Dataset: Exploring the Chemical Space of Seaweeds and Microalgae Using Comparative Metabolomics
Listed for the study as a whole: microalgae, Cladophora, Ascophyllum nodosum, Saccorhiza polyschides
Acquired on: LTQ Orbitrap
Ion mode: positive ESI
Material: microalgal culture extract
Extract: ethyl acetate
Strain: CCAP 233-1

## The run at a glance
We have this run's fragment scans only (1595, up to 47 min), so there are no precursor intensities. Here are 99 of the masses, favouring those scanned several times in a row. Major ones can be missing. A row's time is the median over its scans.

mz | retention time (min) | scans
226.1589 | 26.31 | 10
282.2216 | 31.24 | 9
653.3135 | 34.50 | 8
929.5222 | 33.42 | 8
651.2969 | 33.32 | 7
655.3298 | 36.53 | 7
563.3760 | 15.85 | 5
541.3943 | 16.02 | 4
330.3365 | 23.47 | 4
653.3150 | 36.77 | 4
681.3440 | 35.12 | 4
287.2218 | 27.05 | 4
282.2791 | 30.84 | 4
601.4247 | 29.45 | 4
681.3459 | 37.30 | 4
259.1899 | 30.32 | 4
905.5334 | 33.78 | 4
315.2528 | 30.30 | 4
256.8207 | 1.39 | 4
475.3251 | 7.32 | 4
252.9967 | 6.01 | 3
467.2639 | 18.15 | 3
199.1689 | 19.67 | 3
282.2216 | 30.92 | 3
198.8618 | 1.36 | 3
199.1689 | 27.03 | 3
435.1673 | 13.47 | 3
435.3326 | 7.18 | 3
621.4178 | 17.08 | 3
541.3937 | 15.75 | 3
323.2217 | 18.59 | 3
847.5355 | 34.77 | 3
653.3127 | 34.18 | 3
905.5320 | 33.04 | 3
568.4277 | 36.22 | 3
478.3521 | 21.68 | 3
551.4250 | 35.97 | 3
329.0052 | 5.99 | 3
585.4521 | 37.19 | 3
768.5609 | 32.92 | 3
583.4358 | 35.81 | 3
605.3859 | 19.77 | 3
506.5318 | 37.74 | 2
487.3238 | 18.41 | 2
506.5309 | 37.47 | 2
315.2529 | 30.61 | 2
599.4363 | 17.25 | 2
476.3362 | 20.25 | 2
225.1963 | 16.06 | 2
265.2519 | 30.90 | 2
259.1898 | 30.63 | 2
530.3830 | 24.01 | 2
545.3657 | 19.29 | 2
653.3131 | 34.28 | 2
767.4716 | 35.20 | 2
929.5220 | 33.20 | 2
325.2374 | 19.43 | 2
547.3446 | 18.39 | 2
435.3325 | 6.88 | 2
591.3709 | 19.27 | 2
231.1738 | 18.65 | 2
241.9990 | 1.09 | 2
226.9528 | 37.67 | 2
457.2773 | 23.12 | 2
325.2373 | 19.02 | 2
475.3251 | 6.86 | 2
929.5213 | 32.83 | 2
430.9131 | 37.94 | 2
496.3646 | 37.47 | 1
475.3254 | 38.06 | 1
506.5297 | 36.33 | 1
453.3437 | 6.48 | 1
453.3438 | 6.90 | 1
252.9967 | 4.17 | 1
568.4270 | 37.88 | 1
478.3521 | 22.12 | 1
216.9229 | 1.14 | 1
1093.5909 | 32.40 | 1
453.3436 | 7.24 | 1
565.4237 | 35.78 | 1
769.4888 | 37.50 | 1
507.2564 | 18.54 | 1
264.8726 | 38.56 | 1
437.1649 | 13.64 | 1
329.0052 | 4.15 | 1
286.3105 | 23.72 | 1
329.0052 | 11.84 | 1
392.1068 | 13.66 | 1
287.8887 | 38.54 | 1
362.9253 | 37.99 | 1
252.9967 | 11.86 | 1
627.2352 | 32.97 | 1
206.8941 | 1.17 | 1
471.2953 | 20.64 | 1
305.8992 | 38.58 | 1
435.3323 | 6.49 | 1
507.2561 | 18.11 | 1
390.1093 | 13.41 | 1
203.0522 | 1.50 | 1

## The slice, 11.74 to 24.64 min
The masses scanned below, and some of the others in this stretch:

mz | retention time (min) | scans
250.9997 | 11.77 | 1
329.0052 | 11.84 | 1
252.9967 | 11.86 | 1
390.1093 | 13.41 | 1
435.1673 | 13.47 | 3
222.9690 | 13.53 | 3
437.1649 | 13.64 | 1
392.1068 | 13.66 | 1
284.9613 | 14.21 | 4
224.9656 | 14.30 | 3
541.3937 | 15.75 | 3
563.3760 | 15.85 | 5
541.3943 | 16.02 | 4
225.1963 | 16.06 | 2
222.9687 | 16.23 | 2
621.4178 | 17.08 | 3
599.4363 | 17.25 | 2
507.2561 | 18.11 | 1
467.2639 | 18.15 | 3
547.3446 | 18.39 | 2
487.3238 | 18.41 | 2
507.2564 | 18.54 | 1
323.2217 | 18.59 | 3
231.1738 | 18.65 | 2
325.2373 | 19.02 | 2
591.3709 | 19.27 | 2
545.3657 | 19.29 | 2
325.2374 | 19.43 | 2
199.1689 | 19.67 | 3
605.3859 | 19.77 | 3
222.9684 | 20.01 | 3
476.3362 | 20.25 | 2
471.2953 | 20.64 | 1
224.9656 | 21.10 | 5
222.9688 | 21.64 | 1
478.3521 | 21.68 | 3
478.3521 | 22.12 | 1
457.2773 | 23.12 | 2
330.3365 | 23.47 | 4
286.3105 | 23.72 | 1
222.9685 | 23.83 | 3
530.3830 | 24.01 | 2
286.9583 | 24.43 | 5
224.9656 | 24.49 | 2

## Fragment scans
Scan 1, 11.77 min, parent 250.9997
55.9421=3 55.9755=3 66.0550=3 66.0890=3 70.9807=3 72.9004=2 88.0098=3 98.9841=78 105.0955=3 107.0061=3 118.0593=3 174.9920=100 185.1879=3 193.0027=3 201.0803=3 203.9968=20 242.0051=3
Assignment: Ion formula probably C6H14Cl2O4P+. (p = 0.52).
Structure candidates for C6H13Cl2O4P [M+H]+, most likely first: 0.43 Bis-(1-chloro-2-propyl) phosphate, CC(CCl)OP(=O)(O)OC(C)CCl; 0.57 other

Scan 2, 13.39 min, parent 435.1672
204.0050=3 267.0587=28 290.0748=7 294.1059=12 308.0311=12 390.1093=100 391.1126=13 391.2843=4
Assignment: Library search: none. Formula candidates: C18H28N4NaO5S+, score 0.10. Neutral losses: C2H7N to 390.1093.

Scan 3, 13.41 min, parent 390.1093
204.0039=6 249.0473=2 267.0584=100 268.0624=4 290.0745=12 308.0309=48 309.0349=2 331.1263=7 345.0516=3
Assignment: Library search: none. Formula candidates: C16H21N3NaO5S+, score 0.15.

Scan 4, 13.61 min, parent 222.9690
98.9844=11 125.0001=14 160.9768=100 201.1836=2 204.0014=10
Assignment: Ion formula probably C4H10Cl2O4P+. Possibly formed in the source.

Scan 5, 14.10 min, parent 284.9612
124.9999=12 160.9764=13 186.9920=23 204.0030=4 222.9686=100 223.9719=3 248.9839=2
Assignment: [M+H]+, C6H12Cl3O4P, C(Cl)COP(=O)(OCCCl)OCCCl, Tris(2-chloroethyl) phosphate [level 2]. (Organic phosphoric acids and derivatives).
Peak formulas, by exact mass: 248.9839 = C6H12Cl2O4P+ (HCl lost)

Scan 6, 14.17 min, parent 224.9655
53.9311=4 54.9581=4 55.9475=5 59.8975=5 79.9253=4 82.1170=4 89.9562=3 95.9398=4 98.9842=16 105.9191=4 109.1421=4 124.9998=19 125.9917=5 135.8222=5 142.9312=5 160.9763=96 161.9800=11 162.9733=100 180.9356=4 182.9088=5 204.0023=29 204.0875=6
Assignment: Reads as inorganic or metal-containing ion. (p = 0.80)

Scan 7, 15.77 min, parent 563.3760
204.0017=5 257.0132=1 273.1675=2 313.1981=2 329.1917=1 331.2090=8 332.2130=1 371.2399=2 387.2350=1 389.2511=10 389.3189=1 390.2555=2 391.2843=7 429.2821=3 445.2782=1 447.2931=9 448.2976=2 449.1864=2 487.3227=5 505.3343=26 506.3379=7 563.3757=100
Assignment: Tentatively PPG (9), CC(O)COC(C)COC(C)COC(C)COC(C)COC(C)COC(C)COC(C)COC(C)CO or a related isomer (C27H56O10, [M+Na]+). (p = 0.59).
Peak formulas, by exact mass: 273.1675 = C12H26NaO5+; 313.1981 = C15H30NaO5+; 331.2090 = C15H32NaO6+; 371.2399 = C18H36NaO6+; 387.2350 = C18H36NaO7+; 389.2511 = C18H38NaO7+; 391.2843 = C24H39O4+; 429.2821 = C21H42NaO7+; 445.2782 = C21H42NaO8+; 447.2931 = C21H44NaO8+; 487.3227 = C24H48NaO8+ (C3H8O2 lost); 505.3343 = C24H50NaO9+ (C3H6O lost); 563.3757 = C27H56NaO10+ (precursor)
Structure candidates for C27H56O10 [M+Na]+, most likely first: 0.47 PPG (9), CC(O)COC(C)COC(C)COC(C)COC(C)COC(C)COC(C)COC(C)COC(C)CO; 0.53 other

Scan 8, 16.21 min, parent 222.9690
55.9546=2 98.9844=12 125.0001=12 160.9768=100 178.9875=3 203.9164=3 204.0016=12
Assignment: Ion formula C4H10Cl2O4P+; adduct and structure open. Possibly formed in the source.

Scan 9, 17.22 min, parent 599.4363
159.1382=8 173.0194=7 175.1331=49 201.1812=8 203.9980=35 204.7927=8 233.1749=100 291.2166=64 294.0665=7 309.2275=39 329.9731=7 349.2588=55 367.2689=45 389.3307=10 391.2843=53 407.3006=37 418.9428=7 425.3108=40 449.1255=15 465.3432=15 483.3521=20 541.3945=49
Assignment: Tentatively PPG (10), CC(O)COC(C)COC(C)COC(C)COC(C)COC(C)COC(C)COC(C)COC(C)COC(C)CO (C30H62O11, [M+H]+). (p = 0.67). Likely class: Organooxygen compounds.
Peak formulas, by exact mass: 159.1382 = C9H19O2+; 175.1331 = C9H19O3+; 233.1749 = C12H25O4+; 291.2166 = C15H31O5+; 309.2275 = C15H33O6+; 349.2588 = C18H37O6+; 367.2689 = C18H39O7+; 407.3006 = C21H43O7+; 425.3108 = C21H45O8+; 465.3432 = C24H49O8+; 483.3521 = C24H51O9+; 541.3945 = C27H57O10+ (C3H6O lost)
Structure candidates for C30H62O11 [M+H]+, most likely first: 0.67 PPG (10), CC(O)COC(C)COC(C)COC(C)COC(C)COC(C)COC(C)COC(C)COC(C)COC(C)CO; 0.33 other

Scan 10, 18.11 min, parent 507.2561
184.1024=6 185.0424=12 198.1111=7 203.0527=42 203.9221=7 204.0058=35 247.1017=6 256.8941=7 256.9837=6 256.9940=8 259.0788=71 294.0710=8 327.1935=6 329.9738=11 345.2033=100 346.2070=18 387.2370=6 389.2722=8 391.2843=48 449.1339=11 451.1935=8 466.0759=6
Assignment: Ion C25H40NaO9+, likely [M+Na]+ of C25H40O9; structure open. (p = 0.76).
Peak formulas, by exact mass: 185.0424 = C6H10NaO5+; 203.0527 = C6H12NaO6+; 259.0788 = C9H16NaO7+; 327.1935 = C19H28NaO3+; 345.2033 = C19H30NaO4+; 387.2370 = C20H35O7+; 451.1935 = C21H32NaO9+ (C4H8 lost)

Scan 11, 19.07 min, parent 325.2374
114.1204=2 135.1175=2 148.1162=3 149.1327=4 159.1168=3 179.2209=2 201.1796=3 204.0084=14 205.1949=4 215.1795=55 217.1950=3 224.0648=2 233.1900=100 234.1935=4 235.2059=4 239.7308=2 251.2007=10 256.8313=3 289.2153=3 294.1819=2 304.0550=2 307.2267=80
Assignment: Ion C19H33O4+, likely [M+H]+ of C19H32O4; structure open. (p = 0.81). Likely class: Glycerolipids.
Peak formulas, by exact mass: 205.1949 = C15H25+; 215.1795 = C16H23+; 233.1900 = C16H25O+ (C3H8O3 lost); 235.2059 = C16H27O+ (C3H6O3 lost); 251.2007 = C16H27O2+ (C3H6O2 lost); 307.2267 = C19H31O3+ (H2O lost)

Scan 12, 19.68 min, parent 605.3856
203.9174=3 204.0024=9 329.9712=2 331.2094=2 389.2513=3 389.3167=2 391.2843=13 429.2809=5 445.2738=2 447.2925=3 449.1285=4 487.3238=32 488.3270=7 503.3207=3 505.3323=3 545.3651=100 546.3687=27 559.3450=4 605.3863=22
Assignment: Ion formula probably C29H58NaO11+. (p = 0.50).
Peak formulas, by exact mass: 487.3238 = C24H48NaO8+; 545.3651 = C27H54NaO9+ (C2H4O2 lost); 605.3863 = C29H58NaO11+ (precursor)
Structure candidates for C29H58O11 [M+Na]+, most likely first: 0.14 CC(=O)OC(C)COC(C)COC(C)COC(C)COC(C)COC(C)COC(C)COC(C)COC(C)CO (in silico); 0.86 other

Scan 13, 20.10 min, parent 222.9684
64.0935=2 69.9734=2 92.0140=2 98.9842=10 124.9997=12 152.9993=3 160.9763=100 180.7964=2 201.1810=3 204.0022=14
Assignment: Ion formula probably C4H10Cl2O4P+. (p = 0.71) Likely class: Organic phosphoric acids and derivatives. Possibly formed in the source.

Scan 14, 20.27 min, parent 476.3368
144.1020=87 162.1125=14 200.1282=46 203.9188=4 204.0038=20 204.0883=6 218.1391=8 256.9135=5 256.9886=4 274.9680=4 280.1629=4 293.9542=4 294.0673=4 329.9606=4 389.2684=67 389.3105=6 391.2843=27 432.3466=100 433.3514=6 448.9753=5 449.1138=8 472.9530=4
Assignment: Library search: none. Formula candidates: C28H46NO5+, score 0.71. Under C28H46NO5+: assigned ions: 432.3466 C27H46NO3+, 391.2843 C24H39O4+, 389.2684 C24H37O4+, 218.1391 C10H20NO4+, 200.1282 C10H18NO3+, 162.1125 C7H16NO3+, 144.1020 C7H14NO2+. Neutral losses: CO2 to 432.3466.

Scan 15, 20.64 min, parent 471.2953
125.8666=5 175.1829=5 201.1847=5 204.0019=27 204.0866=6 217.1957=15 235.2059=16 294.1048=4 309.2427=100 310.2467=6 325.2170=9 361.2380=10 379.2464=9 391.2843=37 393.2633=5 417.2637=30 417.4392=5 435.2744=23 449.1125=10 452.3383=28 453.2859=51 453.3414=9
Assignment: Ion C25H43O8+, likely [M+H]+ of C25H42O8; structure open. (p = 0.79).
Peak formulas, by exact mass: 201.1847 = C12H25O2+; 217.1957 = C16H25+; 235.2059 = C16H27O+; 309.2427 = C19H33O3+; 325.2170 = C22H29O2+; 361.2380 = C22H33O4+; 391.2843 = C24H39O4+ (CH4O4 lost); 393.2633 = C23H37O5+ (C2H6O3 lost); 417.2637 = C25H37O5+ (3 H2O lost); 435.2744 = C25H39O6+ (2 H2O lost); 453.2859 = C25H41O7+ (H2O lost)

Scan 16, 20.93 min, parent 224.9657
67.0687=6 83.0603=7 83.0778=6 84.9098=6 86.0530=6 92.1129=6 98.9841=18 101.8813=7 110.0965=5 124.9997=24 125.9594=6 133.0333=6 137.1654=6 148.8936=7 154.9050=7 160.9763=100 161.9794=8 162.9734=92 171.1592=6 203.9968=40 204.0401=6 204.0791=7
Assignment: Reads as inorganic or metal-containing ion. (p = 0.80)

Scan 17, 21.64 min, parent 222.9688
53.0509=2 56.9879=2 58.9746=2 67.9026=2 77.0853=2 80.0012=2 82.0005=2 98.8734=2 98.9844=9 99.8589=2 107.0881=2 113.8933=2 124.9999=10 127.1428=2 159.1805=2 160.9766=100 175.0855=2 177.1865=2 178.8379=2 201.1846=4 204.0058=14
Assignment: Ion formula C4H10Cl2O4P+; adduct and structure open. Possibly formed in the source.

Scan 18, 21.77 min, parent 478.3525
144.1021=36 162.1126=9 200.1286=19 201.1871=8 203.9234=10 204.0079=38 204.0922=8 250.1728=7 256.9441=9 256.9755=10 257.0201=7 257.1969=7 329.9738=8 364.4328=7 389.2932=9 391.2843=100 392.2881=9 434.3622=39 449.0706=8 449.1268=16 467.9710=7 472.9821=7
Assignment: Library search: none. No formula scored well. Neutral losses: CO2 to 434.3622.

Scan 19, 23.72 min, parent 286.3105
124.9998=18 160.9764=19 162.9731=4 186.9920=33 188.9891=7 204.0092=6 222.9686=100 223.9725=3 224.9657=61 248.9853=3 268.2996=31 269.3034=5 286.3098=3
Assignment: Ion formula probably C18H40NO+. Some main peaks are unassigned, so the spectrum may be mixed.

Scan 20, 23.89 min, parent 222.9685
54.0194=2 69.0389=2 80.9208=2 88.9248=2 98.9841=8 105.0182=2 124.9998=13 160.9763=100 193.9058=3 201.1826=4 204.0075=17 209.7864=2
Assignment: Ion formula probably C4H10Cl2O4P+. (p = 0.71) Likely class: Organic phosphoric acids and derivatives. Possibly formed in the source.

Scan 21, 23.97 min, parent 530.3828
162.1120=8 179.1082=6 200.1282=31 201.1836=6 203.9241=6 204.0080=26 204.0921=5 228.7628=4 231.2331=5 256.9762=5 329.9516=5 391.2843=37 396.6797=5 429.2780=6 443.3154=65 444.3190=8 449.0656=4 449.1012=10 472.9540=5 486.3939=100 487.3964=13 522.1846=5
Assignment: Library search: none. Formula candidates: C32H52NO5+, score 0.21. Neutral losses: CO2 to 486.3939.

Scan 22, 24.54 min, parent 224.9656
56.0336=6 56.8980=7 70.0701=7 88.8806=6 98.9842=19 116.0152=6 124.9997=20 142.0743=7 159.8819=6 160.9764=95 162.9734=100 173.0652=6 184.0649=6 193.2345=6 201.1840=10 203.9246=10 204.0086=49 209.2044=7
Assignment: Reads as inorganic or metal-containing ion. (p = 0.80)

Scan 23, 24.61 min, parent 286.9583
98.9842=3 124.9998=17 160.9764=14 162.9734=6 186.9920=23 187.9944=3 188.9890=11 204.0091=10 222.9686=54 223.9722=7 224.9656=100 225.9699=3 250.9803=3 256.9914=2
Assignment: Ion formula probably C6H13Cl3O4P+. What was isolated is the M+2 isotope of that ion.

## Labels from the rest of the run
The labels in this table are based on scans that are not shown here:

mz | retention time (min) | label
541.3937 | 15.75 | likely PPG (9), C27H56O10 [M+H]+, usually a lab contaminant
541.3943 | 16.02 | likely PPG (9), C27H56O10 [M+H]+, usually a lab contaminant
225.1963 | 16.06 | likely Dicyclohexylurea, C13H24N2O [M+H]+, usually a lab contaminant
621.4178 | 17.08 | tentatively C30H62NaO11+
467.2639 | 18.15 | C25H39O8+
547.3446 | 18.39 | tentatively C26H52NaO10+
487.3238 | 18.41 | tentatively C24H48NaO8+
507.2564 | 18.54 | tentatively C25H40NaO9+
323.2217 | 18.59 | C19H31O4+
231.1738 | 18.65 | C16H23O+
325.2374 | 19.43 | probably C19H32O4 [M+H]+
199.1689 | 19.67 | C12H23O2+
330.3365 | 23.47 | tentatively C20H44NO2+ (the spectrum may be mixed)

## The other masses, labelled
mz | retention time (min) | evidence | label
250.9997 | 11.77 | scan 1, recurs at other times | tentatively C6H14Cl2O4P+ (perhaps background, or a peak's tail)
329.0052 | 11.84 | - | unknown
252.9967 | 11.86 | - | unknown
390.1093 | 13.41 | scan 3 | unknown
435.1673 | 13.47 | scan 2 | unknown
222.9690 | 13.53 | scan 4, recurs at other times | tentatively C4H10Cl2O4P+ (perhaps background, or a peak's tail)
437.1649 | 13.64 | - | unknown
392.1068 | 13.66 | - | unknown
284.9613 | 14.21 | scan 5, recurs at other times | putatively Tris(2-chloroethyl) phosphate, C6H12Cl3O4P [M+H]+, usually a lab contaminant (perhaps background, or a peak's tail)
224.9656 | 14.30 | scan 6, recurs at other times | probably an inorganic or metal-containing ion (perhaps background, or a peak's tail)
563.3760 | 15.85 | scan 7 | tentatively PPG (9) or an isomer, C27H56O10 [M+Na]+, usually a lab contaminant
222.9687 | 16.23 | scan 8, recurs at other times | probably C4H10Cl2O4P+ (perhaps background, or a peak's tail)
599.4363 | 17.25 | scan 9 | tentatively PPG (10), C30H62O11 [M+H]+, usually a lab contaminant
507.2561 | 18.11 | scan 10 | probably C25H40O9 [M+Na]+
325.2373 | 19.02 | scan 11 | probably C19H32O4 [M+H]+
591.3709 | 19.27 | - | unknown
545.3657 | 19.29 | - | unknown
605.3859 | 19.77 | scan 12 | tentatively C29H58NaO11+
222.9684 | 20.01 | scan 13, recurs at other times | tentatively C4H10Cl2O4P+ (perhaps background, or a peak's tail)
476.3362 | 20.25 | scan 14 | unknown
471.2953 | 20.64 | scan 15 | probably C25H42O8 [M+H]+
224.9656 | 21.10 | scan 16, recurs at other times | probably an inorganic or metal-containing ion (perhaps background, or a peak's tail)
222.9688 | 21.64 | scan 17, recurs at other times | probably C4H10Cl2O4P+ (perhaps background, or a peak's tail)
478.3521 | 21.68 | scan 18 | unknown
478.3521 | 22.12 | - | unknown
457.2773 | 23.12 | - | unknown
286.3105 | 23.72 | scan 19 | tentatively C18H40NO+ (the spectrum may be mixed)
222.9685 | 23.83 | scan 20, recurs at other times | tentatively C4H10Cl2O4P+ (perhaps background, or a peak's tail)
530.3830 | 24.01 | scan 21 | unknown
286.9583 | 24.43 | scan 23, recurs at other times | perhaps an isotope peak of C6H13Cl3O4P+ (perhaps background, or a peak's tail)
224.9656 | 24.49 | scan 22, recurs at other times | probably an inorganic or metal-containing ion (perhaps background, or a peak's tail)